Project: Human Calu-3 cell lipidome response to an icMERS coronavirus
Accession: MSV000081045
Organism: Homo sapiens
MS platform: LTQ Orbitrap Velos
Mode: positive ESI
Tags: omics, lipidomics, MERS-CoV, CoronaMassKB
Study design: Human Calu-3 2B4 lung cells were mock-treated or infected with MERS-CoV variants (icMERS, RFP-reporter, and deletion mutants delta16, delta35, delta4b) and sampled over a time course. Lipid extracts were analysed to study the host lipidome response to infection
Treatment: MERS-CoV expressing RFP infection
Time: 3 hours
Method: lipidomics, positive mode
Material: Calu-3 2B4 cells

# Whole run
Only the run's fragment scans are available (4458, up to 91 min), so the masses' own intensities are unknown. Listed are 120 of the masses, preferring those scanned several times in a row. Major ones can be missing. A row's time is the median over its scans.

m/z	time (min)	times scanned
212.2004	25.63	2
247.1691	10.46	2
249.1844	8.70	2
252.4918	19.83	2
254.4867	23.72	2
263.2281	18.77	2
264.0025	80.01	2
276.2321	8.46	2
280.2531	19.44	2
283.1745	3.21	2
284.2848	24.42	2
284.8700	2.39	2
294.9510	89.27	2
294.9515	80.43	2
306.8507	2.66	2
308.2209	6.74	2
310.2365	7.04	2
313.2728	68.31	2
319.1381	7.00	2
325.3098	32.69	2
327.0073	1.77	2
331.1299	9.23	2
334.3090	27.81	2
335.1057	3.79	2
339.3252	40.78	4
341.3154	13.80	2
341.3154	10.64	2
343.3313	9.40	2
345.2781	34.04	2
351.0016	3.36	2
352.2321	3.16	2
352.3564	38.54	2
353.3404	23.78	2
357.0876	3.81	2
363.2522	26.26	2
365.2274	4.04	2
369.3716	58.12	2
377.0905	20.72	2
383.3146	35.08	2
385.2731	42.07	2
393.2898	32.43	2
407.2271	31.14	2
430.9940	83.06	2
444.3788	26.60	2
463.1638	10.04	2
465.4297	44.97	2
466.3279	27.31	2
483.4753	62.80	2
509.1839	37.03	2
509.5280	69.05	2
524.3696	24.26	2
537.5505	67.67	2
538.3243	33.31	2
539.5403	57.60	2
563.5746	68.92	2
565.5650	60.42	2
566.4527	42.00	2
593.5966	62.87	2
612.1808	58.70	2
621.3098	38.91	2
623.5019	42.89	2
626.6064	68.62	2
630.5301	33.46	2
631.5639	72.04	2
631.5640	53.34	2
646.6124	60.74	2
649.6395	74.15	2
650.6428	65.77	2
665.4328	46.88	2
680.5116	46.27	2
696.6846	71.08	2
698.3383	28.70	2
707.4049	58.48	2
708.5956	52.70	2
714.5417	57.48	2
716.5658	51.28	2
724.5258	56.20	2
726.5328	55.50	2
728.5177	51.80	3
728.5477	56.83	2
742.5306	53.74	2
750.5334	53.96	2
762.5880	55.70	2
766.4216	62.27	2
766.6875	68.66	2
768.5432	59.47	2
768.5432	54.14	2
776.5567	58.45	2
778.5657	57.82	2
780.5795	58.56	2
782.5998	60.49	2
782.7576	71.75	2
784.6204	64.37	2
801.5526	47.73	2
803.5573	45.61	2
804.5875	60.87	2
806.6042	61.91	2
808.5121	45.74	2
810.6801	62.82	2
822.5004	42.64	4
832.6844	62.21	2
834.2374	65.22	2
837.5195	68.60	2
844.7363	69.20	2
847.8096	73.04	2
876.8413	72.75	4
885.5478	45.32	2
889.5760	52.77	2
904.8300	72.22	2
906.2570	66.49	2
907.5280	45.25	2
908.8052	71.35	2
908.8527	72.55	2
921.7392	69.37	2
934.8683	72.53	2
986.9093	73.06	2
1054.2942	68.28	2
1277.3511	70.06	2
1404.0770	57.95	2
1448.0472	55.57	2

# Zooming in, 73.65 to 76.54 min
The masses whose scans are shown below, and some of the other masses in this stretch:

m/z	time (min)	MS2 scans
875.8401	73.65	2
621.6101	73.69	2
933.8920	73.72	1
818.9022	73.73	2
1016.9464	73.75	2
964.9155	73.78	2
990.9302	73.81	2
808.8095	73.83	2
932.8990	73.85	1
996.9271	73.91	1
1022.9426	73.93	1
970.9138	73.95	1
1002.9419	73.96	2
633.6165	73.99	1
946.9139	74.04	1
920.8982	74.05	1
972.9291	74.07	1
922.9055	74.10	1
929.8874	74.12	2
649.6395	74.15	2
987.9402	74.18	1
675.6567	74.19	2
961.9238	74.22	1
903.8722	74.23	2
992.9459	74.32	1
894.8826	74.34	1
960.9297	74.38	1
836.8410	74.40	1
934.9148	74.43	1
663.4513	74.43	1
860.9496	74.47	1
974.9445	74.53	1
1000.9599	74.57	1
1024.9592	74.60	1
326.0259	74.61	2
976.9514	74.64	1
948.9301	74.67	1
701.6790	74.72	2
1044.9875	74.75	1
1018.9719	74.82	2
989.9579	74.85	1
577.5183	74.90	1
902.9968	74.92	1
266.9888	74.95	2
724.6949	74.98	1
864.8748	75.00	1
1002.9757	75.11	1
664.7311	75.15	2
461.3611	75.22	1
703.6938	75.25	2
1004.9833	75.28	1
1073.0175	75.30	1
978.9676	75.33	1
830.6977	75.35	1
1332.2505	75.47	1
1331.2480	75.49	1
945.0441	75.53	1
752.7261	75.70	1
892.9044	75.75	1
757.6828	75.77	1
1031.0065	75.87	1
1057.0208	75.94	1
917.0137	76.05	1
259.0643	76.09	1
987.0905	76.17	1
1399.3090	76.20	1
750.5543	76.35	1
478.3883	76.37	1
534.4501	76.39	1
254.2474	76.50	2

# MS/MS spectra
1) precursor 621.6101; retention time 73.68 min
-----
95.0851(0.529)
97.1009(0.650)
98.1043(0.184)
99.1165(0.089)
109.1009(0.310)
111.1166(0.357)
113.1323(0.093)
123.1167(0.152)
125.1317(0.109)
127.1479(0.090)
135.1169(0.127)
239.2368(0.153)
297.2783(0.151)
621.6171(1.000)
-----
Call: Fragments with one fitting formula: 135.1169 C10H15+, 127.1479 C9H19+, 125.1317 C9H17+, 123.1167 C9H15+, 113.1323 C8H17+, 111.1166 C8H15+, 109.1009 C8H13+, 99.1165 C7H15+, 97.1009 C7H13+, 95.0851 C7H11+.

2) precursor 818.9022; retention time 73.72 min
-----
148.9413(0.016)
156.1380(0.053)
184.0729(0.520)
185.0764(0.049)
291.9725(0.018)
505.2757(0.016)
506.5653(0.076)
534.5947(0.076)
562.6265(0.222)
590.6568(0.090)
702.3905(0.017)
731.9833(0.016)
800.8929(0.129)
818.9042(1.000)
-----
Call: Losses from the precursor: H2O to 800.8929. Fragments with one fitting formula: 156.1380 C9H18NO+.

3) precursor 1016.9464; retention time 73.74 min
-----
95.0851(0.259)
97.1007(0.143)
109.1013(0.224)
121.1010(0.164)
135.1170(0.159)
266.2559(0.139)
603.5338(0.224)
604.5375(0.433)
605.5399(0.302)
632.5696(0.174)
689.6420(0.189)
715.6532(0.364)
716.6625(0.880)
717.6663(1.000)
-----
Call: Best ion formula, uncertain: C65H124NO6+. The selected precursor is its M+2 isotope peak.

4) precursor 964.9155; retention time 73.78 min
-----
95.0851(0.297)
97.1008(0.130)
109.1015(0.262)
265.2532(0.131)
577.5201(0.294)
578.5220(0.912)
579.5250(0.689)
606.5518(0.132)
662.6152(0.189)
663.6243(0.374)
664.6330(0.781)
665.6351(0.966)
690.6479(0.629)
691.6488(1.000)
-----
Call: Best ion formula, uncertain: C61H120NO6+. The selected precursor is its M+2 isotope peak.

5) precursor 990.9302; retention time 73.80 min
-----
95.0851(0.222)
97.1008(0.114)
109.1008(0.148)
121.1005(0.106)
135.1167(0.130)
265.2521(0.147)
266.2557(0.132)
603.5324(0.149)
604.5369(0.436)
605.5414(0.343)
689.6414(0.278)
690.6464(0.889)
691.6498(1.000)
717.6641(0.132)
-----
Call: Fragments with one fitting formula: 135.1167 C10H15+, 121.1005 C9H13+, 109.1008 C8H13+, 97.1008 C7H13+, 95.0851 C7H11+.

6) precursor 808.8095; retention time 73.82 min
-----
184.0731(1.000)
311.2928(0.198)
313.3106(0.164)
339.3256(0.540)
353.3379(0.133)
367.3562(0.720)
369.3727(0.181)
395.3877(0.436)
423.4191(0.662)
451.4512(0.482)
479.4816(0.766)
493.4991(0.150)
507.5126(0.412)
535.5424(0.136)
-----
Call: No confident match or formula.

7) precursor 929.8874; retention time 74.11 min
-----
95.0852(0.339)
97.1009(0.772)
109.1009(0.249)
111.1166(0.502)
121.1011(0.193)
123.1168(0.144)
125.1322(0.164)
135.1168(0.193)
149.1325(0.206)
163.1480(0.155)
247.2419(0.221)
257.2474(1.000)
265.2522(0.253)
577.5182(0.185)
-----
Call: Likely formula C61H116O5 ([M+H]+, ion C61H117O5+). Confidence 0.81.
Fragment ions: m/z 577.5182 C37H69O4+; m/z 265.2522 C18H33O+; m/z 257.2474 C16H33O2+; m/z 247.2419 C18H31+; m/z 163.1480 C12H19+; m/z 149.1325 C11H17+; m/z 135.1168 C10H15+; m/z 125.1322 C9H17+; m/z 123.1168 C9H15+; m/z 121.1011 C9H13+; m/z 111.1166 C8H15+; m/z 109.1009 C8H13+; m/z 97.1009 C7H13+; m/z 95.0852 C7H11+

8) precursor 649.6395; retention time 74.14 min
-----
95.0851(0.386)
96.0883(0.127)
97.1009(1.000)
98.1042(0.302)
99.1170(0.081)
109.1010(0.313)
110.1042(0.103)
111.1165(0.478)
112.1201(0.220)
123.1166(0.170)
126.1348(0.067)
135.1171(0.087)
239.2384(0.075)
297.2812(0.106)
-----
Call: Fragments with one fitting formula: 135.1171 C10H15+, 123.1166 C9H15+, 111.1165 C8H15+, 109.1010 C8H13+, 99.1170 C7H15+, 97.1009 C7H13+, 95.0851 C7H11+. Candidate ion formulas, none certain: C45H81N2+, score 0.17.

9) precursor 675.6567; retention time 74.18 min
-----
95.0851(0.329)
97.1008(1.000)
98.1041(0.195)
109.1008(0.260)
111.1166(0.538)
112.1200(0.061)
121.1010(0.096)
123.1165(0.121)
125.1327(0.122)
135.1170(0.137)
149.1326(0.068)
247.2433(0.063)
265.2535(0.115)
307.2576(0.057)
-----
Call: Fragments with one fitting formula: 149.1326 C11H17+, 135.1170 C10H15+, 125.1327 C9H17+, 123.1165 C9H15+, 121.1010 C9H13+, 111.1166 C8H15+, 109.1008 C8H13+, 97.1008 C7H13+, 95.0851 C7H11+.

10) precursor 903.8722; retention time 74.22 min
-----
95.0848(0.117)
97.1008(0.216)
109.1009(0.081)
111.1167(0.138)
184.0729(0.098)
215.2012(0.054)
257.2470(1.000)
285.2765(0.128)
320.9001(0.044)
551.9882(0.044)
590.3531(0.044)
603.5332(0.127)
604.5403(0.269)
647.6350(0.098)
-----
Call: Best ion formula, uncertain: C59H115O5+.
Fragment ions: m/z 647.6350 C43H83O3+; m/z 604.5403 C39H72O4+•; m/z 257.2470 C16H33O2+; m/z 215.2012 C13H27O2+; m/z 111.1167 C8H15+; m/z 109.1009 C8H13+; m/z 97.1008 C7H13+; m/z 95.0848 C7H11+

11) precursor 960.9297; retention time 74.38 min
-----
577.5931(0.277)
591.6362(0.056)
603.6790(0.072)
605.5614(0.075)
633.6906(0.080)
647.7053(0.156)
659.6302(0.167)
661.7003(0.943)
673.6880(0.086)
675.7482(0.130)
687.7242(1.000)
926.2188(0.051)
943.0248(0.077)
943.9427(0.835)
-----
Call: Best ion formula, uncertain: C62H122NO5+.

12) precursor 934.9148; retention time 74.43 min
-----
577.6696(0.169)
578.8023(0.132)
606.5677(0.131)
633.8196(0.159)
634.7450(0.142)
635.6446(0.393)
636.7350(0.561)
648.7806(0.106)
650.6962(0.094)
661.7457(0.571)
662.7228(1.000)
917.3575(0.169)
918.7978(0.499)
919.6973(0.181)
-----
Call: Best ion formula, uncertain: C60H120NO5+. This scan alone may not settle the call.

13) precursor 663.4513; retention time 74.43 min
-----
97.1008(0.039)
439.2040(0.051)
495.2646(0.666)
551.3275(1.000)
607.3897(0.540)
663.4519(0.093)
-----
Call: [M+H]+ of C42H63O4P; best candidate, uncertain: Tris(2,4-di-tert-butylphenyl)phosphate, CC(C)(C)c1ccc(OP(=O)(Oc2ccc(C(C)(C)C)cc2C(C)(C)C)Oc2ccc(C(C)(C)C)cc2C(C)(C)C)c(C(C)(C)C)c1. Confidence 0.54. Likely class: Organic phosphoric acids and derivatives.
Fragment ions: m/z 663.4519 C42H64O4P+ (precursor); m/z 607.3897 C38H56O4P+ (loss of C4H8); m/z 551.3275 C34H48O4P+ (loss of C8H16); m/z 495.2646 C30H40O4P+ (loss of C12H24); m/z 439.2040 C26H32O4P+
Chance of each structure for C42H63O4P [M+H]+: Tris(2,4-di-tert-butylphenyl)phosphate, CC(C)(C)c1ccc(OP(=O)(Oc2ccc(C(C)(C)C)cc2C(C)(C)C)Oc2ccc(C(C)(C)C)cc2C(C)(C)C)c(C(C)(C)C)c1 54%; tris(3,5-ditert-butylphenyl) phosphate, CC(C)(C)c1cc(OP(=O)(Oc2cc(C(C)(C)C)cc(C(C)(C)C)c2)Oc2cc(C(C)(C)C)cc(C(C)(C)C)c2)cc(C(C)(C)C)c1 4%; none of these 42%

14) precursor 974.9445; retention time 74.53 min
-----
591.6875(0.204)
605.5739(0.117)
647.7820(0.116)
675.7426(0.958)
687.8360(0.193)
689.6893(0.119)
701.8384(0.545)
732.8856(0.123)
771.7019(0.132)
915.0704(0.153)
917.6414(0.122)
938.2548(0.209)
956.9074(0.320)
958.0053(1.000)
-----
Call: Best ion formula, uncertain: C63H124NO5+. This scan alone may not settle the call.

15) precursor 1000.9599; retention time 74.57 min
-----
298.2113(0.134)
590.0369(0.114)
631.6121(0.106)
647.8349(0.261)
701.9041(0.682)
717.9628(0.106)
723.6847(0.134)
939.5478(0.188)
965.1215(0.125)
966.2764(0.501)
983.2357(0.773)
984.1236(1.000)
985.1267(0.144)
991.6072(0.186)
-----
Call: Best ion formula, uncertain: C65H126NO5+. This scan alone may not settle the call.

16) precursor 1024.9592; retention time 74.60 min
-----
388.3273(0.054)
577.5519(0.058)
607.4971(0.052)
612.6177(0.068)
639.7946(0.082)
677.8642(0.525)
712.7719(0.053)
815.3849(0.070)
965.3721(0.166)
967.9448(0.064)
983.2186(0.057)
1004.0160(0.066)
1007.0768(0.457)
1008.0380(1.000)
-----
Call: Best ion formula, uncertain: C67H126NO5+. This scan alone may not settle the call.

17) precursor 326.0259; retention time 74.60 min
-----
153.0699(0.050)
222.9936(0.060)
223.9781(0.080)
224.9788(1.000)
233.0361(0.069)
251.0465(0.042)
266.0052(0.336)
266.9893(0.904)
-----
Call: Losses from the precursor: C2H4O2 to 266.0052. Candidate ion formulas, none certain: C12H12N3O4S2+, score 0.75. Top candidate: [M+H]+ of C12H11N3O4S2. Assuming C12H12N3O4S2+: fragment formulas: 266.9893 C10H7N2O3S2+, 266.0052 C10H8N3O2S2+, 224.9788 C8H5N2O2S2+, 223.9781 C4H6N3O4S2+.

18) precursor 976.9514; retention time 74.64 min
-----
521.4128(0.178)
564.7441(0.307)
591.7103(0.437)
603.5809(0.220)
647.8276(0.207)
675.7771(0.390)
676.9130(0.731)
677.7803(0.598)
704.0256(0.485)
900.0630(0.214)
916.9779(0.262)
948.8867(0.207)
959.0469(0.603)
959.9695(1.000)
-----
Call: Best ion formula, uncertain: C63H124NO5+. The selected precursor is its M+2 isotope peak.

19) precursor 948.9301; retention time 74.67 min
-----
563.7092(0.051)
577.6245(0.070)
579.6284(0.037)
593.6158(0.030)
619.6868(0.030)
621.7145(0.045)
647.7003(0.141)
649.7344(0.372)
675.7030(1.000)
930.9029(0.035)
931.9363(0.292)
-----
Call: Best ion formula, uncertain: C61H122NO5+.
Fragment ions: m/z 675.7030 C46H91O2+

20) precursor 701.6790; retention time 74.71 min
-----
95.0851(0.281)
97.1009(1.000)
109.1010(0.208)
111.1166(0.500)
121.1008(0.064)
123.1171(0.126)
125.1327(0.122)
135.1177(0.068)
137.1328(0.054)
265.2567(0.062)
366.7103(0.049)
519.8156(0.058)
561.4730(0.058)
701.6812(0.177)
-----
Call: Candidate ion formulas, none certain: C47H89O3+, score 0.83. Top candidate: [M+H]+ of C47H88O3. Assuming C47H89O3+: assigned ions: 137.1328 C10H17+, 125.1327 C9H17+, 123.1171 C9H15+, 121.1008 C9H13+, 111.1166 C8H15+, 109.1010 C8H13+, 97.1009 C7H13+, 95.0851 C7H11+.

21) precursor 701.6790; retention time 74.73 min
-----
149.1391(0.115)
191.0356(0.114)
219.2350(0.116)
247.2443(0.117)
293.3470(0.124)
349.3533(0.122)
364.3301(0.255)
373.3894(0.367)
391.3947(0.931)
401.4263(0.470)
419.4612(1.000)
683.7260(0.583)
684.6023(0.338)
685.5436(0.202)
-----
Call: Best ion formula, uncertain: C47H89O3+.

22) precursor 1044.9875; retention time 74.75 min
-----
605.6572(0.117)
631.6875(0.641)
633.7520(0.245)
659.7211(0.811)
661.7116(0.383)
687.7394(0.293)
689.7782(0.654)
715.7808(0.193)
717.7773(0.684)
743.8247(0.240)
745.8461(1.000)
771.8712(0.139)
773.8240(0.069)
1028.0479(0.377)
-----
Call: Best ion formula, uncertain: C67H130NO6+.

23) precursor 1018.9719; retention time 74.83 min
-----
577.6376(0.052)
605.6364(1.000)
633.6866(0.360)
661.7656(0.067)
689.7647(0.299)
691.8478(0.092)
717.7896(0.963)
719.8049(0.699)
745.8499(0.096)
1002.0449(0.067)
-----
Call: Best ion formula, uncertain: C65H128NO6+.

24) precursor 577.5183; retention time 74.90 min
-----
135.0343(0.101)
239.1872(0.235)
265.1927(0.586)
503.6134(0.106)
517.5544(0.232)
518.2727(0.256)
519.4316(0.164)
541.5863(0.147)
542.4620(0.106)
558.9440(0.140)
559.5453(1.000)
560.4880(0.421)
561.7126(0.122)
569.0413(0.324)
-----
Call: The ion is C37H69O4+. This scan alone may not settle the call.

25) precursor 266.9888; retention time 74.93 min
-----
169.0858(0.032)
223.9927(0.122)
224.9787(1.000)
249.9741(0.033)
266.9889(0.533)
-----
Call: Likely inorganic or metal-containing ion. Confidence 0.80.

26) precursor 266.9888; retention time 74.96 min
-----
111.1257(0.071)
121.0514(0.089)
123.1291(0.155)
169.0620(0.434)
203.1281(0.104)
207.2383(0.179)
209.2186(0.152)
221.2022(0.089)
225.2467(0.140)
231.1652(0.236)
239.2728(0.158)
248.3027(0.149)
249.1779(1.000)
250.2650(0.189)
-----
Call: Likely inorganic or metal-containing ion. This scan alone may not settle the call. Confidence 0.78.

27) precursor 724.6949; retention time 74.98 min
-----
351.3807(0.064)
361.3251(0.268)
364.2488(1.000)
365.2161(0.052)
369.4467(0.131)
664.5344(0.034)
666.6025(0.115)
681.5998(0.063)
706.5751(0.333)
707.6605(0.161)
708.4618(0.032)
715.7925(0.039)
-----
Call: Best ion formula, uncertain: C49H90NO2+. This scan alone may not settle the call. Some main peaks are unassigned, so the spectrum may be mixed.

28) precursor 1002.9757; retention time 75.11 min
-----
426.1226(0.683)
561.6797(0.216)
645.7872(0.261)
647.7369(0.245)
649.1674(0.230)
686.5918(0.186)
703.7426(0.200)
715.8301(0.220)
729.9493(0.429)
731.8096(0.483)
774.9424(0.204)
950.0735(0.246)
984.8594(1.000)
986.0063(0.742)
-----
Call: Best ion formula, uncertain: C65H128NO5+. This scan alone may not settle the call.

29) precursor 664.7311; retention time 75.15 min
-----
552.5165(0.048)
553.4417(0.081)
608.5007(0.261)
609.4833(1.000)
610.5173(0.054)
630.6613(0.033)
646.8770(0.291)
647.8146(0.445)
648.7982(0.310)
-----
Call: Likely inorganic or metal-containing ion. Confidence 0.65.

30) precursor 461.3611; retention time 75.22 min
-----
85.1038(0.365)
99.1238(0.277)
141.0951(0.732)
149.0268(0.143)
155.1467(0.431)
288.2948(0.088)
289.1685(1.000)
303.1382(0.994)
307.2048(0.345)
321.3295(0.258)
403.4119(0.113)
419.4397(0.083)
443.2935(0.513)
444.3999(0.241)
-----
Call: Best ion formula, uncertain: C29H49O4+. This scan alone may not settle the call. Some main peaks are unassigned, so the spectrum may be mixed.

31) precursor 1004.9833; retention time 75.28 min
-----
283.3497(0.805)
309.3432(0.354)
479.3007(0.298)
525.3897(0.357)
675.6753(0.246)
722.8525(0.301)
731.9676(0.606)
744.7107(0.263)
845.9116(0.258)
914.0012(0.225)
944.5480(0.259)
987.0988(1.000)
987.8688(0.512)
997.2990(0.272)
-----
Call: Best ion formula, uncertain: C65H128NO5+. The selected precursor is its M+2 isotope peak.

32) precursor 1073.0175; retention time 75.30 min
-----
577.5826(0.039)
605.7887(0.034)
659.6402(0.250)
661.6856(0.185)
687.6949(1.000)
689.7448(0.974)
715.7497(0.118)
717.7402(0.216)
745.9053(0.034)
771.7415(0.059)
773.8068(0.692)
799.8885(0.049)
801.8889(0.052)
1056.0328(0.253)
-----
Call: Best ion formula, uncertain: C69H134NO6+.

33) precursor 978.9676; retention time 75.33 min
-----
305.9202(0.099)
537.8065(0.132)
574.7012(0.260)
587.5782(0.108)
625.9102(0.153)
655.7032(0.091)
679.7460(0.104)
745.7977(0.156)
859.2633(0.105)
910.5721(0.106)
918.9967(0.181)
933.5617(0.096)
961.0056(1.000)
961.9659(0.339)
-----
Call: Best ion formula, uncertain: C63H126NO5+. The selected precursor is its M+2 isotope peak.

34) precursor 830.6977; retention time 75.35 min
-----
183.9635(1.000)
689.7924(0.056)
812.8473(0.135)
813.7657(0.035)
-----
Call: Best ion formula, uncertain: C48H97NO7P+. Confidence 0.65.
Fragment ions: m/z 183.9635 C2H3NO7P+

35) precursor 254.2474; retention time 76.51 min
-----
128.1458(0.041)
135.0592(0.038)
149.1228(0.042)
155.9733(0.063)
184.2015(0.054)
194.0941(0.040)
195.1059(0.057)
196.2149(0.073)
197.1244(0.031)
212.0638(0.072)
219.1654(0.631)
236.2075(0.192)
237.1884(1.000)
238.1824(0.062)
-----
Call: The ion is C16H32NO+. This scan alone may not settle the call. Some main peaks are unassigned, so the spectrum may be mixed.

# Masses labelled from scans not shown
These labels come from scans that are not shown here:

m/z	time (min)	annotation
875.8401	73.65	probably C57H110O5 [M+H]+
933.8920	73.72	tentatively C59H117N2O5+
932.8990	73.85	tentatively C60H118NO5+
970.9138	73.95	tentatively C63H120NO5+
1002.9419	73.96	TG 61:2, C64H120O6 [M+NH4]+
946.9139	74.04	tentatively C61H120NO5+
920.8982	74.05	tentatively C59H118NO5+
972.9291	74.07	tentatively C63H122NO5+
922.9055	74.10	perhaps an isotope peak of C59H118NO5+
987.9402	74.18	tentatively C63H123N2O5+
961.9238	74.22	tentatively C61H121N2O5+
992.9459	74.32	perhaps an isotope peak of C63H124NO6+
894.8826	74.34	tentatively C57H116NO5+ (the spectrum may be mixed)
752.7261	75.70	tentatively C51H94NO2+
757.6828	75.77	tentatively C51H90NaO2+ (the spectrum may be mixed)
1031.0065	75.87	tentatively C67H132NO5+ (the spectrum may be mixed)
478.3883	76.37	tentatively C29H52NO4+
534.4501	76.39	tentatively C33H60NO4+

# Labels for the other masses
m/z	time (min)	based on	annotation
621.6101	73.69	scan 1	unlabelled
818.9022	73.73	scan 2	unlabelled
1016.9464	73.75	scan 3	perhaps an isotope peak of C65H124NO6+
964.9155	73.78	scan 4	perhaps an isotope peak of C61H120NO6+
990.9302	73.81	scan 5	unlabelled
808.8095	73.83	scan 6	unlabelled
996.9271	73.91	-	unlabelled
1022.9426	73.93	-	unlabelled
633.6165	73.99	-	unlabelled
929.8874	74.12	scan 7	probably C61H116O5 [M+H]+
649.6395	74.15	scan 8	unlabelled
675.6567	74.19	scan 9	unlabelled
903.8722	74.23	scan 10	tentatively C59H115O5+
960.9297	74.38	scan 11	tentatively C62H122NO5+
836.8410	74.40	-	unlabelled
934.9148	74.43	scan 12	tentatively C60H120NO5+
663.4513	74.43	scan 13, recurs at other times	tentatively Tris(2,4-di-tert-butylphenyl)phosphate, C42H63O4P [M+H]+, usually a lab contaminant (perhaps background, or a peak's tail)
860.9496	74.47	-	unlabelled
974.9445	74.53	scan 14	tentatively C63H124NO5+
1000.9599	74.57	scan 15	tentatively C65H126NO5+
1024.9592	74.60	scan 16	tentatively C67H126NO5+
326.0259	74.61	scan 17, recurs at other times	unlabelled (perhaps background, or a peak's tail)
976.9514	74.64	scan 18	perhaps an isotope peak of C63H124NO5+
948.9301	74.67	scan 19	tentatively C61H122NO5+
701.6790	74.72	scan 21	tentatively C47H89O3+
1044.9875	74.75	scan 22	tentatively C67H130NO6+
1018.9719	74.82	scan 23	tentatively C65H128NO6+
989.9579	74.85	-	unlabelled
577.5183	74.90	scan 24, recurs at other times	probably C37H69O4+ (perhaps background, or a peak's tail)
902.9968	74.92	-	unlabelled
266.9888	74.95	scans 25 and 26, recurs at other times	probably an inorganic or metal-containing ion (perhaps background, or a peak's tail)
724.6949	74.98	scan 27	tentatively C49H90NO2+ (the spectrum may be mixed)
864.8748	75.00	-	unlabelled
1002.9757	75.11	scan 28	tentatively C65H128NO5+
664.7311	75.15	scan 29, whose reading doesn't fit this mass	unlabelled
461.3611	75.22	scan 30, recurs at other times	tentatively C29H49O4+ (the spectrum may be mixed) (perhaps background, or a peak's tail)
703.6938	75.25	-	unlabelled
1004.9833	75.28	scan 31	perhaps an isotope peak of C65H128NO5+
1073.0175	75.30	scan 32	tentatively C69H134NO6+
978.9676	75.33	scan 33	perhaps an isotope peak of C63H126NO5+
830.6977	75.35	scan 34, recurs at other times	tentatively C48H97NO7P+ (perhaps background, or a peak's tail)
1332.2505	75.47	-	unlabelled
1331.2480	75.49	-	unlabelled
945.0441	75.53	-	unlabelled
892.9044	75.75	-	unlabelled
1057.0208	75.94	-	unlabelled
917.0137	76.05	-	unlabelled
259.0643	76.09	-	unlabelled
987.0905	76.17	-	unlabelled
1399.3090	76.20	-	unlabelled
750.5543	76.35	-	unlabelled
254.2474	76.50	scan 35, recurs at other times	probably C16H32NO+ (the spectrum may be mixed) (perhaps background, or a peak's tail)